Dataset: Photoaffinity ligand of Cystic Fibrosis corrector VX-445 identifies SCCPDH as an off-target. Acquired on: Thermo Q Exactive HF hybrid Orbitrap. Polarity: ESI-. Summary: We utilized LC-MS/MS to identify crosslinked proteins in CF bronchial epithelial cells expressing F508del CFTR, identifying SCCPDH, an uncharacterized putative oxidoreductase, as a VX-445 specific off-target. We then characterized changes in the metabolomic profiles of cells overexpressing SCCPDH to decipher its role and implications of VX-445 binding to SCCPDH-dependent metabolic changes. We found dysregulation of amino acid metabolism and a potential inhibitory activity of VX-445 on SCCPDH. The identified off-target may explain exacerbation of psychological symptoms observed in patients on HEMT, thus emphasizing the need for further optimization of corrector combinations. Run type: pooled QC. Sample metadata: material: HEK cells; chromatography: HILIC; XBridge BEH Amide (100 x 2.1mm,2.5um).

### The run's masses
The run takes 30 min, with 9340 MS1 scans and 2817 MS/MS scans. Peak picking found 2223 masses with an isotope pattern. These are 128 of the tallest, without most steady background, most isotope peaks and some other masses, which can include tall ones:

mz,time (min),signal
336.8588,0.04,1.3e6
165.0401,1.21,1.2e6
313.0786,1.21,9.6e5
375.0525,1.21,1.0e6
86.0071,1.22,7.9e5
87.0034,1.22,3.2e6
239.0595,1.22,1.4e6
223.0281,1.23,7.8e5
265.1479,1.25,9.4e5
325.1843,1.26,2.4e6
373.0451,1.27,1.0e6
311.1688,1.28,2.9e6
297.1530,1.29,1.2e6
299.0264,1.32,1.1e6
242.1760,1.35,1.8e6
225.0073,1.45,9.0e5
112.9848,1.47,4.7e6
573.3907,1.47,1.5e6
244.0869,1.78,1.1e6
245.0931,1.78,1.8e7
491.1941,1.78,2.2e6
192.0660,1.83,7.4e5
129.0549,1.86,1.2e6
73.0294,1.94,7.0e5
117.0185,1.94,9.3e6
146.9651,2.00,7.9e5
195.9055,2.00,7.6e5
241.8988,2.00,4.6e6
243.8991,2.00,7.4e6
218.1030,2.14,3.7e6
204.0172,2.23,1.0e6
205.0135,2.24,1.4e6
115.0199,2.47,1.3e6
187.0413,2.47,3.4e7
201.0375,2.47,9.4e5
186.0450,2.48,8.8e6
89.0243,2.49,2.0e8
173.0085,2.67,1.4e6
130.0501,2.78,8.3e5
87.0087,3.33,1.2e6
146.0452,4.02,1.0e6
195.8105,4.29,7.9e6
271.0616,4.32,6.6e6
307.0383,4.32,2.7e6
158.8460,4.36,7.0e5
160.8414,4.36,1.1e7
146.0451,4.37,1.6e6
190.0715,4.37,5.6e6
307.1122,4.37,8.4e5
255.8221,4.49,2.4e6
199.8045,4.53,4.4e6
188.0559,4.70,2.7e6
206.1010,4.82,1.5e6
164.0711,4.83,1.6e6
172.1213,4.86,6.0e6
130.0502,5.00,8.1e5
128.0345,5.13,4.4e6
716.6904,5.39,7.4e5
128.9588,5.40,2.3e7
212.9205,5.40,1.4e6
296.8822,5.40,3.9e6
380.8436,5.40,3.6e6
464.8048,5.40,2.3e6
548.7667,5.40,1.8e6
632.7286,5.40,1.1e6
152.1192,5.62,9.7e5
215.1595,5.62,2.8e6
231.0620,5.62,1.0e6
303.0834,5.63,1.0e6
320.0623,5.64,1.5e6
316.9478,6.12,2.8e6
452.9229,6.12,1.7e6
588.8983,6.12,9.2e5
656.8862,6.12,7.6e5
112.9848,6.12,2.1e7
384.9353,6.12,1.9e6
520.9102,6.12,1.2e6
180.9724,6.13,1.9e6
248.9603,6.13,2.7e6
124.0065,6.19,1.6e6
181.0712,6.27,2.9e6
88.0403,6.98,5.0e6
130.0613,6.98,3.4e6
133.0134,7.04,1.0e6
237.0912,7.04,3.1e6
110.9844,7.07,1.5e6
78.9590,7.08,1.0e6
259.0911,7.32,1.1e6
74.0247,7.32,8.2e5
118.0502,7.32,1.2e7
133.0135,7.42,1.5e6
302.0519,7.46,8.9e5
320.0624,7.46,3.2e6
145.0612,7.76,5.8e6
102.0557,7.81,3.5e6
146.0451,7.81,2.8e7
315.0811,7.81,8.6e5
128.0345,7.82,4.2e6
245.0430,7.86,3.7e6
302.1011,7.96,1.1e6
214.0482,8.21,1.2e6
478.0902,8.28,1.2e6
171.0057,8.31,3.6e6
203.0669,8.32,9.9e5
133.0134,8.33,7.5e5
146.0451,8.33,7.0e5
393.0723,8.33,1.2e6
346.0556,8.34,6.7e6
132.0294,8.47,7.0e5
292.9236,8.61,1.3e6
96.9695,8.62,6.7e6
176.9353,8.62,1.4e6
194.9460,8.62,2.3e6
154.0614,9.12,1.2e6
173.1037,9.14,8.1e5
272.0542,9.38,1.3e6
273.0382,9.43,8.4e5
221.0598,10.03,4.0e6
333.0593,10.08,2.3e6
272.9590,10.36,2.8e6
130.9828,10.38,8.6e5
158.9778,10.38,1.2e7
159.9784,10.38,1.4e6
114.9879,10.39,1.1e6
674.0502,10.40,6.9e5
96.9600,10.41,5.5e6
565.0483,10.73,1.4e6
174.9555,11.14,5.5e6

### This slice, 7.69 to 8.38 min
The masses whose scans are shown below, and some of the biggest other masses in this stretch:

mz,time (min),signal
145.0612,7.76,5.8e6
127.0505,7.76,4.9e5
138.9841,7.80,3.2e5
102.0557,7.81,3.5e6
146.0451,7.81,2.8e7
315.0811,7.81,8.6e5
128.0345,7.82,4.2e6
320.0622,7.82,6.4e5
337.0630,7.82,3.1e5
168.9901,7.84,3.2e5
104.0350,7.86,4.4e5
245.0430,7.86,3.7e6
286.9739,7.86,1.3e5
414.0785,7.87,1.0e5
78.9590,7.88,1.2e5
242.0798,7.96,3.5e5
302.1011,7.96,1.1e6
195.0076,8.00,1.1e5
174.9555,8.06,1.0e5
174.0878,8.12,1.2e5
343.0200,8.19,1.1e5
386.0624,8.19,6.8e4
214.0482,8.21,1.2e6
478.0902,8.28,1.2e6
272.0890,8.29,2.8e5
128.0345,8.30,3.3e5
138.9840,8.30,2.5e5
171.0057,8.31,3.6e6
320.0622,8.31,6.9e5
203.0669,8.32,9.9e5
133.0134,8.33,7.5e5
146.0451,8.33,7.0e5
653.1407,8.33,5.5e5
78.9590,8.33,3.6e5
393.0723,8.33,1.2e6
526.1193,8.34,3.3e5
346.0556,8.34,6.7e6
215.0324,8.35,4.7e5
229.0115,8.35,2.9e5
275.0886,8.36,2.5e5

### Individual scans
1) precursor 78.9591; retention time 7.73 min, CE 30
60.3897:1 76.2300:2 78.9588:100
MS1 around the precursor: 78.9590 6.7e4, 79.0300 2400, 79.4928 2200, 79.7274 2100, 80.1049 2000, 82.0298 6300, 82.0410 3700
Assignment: Ion formula O3P-; adduct and structure open. May be an in-source fragment.

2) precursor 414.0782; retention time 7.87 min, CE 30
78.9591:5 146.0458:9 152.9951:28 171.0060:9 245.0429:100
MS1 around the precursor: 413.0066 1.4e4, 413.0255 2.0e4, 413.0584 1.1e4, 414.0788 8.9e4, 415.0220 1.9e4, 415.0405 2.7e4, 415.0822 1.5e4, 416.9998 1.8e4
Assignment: Candidate ion formulas, none certain: C13H21NO12P- 0.31.

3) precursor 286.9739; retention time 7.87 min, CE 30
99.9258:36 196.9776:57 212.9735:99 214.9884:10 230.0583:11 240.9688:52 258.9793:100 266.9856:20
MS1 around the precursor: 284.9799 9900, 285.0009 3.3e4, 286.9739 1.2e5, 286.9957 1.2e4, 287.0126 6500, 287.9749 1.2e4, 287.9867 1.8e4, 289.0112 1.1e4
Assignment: Likely inorganic or metal-containing ion. Confidence 0.80.

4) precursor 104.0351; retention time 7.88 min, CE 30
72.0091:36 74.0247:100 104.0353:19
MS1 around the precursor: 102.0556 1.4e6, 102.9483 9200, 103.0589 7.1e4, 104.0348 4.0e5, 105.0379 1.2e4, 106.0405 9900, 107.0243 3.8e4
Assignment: Likely formula C3H7NO3 ([M-H]-, ion C3H6NO3-). A better scan would help confirm this. Confidence 0.91.
Ranked candidates for C3H7NO3 [M-H]-: SERINE, NC(CO)C(=O)O 0.40; 2,3-dihydroxypropanamide, NC(=O)C(O)CO 0.19; something else 0.41
Assigned peaks: 72.0091 C2H2NO2-; 74.0247 C2H4NO2-; 104.0353 C3H6NO3- (precursor)

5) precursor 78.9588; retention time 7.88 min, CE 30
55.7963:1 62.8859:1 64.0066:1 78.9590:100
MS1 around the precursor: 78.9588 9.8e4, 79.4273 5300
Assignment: Ion formula O3P-; adduct and structure open. May be an in-source fragment.

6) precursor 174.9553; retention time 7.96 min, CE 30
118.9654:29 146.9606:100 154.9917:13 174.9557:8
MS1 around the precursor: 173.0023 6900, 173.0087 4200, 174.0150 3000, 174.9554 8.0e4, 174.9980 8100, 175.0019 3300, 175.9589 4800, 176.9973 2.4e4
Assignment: Likely inorganic or metal-containing ion. Confidence 0.80.

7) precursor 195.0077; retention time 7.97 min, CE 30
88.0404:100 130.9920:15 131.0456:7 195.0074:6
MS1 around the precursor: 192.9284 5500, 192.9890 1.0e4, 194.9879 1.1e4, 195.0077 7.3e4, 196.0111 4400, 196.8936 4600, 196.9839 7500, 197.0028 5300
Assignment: Mass differences fit CH2O2 + H2O to 130.9920. Candidate ion formulas, none certain: C4H7N2O5S- 0.85. If right, neutral C4H8N2O5S, [M-H]-. Assuming C4H7N2O5S-: assigned product ions: 131.0456 C4H7N2O3-, 130.9920 C3H3N2O2S-, 88.0404 C3H6NO2-.

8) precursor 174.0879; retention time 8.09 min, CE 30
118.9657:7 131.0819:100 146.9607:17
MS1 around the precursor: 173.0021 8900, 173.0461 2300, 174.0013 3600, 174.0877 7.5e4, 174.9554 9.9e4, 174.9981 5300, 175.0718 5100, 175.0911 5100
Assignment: Ion formula probably C6H12N3O3-. Confidence 0.58.
Assigned peaks: 131.0819 C5H11N2O2-

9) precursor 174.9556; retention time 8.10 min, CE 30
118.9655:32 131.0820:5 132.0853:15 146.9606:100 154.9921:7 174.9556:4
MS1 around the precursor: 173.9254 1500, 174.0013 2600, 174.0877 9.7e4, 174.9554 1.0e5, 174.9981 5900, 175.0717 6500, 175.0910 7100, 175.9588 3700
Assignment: Likely inorganic or metal-containing ion. Confidence 0.80.

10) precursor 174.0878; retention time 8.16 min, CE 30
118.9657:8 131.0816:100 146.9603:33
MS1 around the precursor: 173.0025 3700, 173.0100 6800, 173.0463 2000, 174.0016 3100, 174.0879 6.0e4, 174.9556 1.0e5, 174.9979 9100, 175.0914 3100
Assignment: Ion formula probably C6H12N3O3-. Confidence 0.58.
Assigned peaks: 131.0816 C5H11N2O2-

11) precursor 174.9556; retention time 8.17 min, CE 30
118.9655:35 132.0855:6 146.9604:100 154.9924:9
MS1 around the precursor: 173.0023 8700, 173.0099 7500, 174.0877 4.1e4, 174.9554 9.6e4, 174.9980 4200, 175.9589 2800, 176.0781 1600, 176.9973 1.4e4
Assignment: Likely inorganic or metal-containing ion. Confidence 0.80.

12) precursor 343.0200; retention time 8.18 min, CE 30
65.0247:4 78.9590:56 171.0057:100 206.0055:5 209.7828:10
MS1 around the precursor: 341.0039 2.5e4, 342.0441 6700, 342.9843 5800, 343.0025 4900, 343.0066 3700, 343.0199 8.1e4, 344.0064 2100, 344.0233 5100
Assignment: Ion formula probably C6H17O12P2-. A better scan would help confirm this. Confidence 0.85.
Assigned peaks: 65.0247 CH5O3-; 78.9590 O3P-; 171.0057 C3H8O6P-

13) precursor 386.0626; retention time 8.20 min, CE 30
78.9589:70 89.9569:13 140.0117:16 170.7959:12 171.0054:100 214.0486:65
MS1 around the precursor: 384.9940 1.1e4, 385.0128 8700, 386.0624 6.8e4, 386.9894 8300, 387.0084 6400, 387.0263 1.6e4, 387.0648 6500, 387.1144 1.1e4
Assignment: Candidate ion formulas, none certain: C10H17N3O11P- 0.22.

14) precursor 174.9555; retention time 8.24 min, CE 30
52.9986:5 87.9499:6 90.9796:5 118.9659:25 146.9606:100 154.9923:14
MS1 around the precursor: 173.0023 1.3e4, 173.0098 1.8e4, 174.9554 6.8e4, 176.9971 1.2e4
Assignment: Likely inorganic or metal-containing ion. A better scan would help confirm this. Confidence 0.78.

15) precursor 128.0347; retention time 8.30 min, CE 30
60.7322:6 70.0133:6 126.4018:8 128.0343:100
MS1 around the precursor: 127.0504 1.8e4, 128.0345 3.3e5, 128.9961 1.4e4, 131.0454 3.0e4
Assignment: Ion formula C5H6NO3-; adduct and structure open. Another ion of the same compound would help confirm this.

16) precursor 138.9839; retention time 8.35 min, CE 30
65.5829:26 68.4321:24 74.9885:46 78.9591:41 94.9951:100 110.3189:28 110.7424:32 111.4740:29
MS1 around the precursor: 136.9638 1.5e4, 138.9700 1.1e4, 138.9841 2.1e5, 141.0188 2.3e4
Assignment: Ion formula C3HF2O4-; adduct and structure open. A better scan would help confirm this. Much of the strong signal is not assigned to this ion.

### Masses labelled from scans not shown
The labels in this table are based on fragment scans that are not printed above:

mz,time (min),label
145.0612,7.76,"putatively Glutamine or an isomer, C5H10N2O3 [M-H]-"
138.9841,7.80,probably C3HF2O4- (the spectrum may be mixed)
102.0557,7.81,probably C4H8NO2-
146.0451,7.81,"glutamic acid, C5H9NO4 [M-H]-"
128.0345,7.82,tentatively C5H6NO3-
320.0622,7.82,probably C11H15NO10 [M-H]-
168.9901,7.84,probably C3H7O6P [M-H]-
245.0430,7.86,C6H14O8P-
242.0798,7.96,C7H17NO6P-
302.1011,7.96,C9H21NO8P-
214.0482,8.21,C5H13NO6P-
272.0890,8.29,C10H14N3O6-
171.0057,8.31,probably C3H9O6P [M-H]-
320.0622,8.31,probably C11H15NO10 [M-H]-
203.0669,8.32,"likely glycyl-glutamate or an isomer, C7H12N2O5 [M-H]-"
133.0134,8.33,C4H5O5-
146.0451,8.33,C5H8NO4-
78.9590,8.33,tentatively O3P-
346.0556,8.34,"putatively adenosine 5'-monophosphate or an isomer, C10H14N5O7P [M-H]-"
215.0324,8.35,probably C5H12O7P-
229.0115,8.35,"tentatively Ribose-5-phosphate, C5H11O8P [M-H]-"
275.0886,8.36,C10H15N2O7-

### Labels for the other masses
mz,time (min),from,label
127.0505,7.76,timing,probably [M-H-H2O]- of the molecule that gives 145.0612 (putatively Glutamine or an isomer)
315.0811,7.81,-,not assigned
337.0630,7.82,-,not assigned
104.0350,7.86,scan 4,probably C3H7NO3 [M-H]-
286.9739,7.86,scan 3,probably an inorganic or metal-containing ion
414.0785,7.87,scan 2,not assigned
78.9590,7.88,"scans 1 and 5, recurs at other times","probably O3P- (perhaps background, or a peak's tail)"
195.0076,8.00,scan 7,not assigned
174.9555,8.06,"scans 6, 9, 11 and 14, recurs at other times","probably an inorganic or metal-containing ion (perhaps background, or a peak's tail)"
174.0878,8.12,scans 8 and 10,tentatively C6H12N3O3-
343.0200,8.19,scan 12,tentatively C6H17O12P2-
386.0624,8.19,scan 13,not assigned
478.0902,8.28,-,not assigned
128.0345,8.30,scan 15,probably C5H6NO3-
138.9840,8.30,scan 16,probably C3HF2O4- (the spectrum may be mixed)
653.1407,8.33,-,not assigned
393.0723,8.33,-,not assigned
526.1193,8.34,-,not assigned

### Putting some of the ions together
- At 7.76 min, 2 masses probably come from one molecule, putatively Glutamine or an isomer (C5H10N2O3): 145.0612 [M-H]- and 127.0505 [M-H-H2O]-.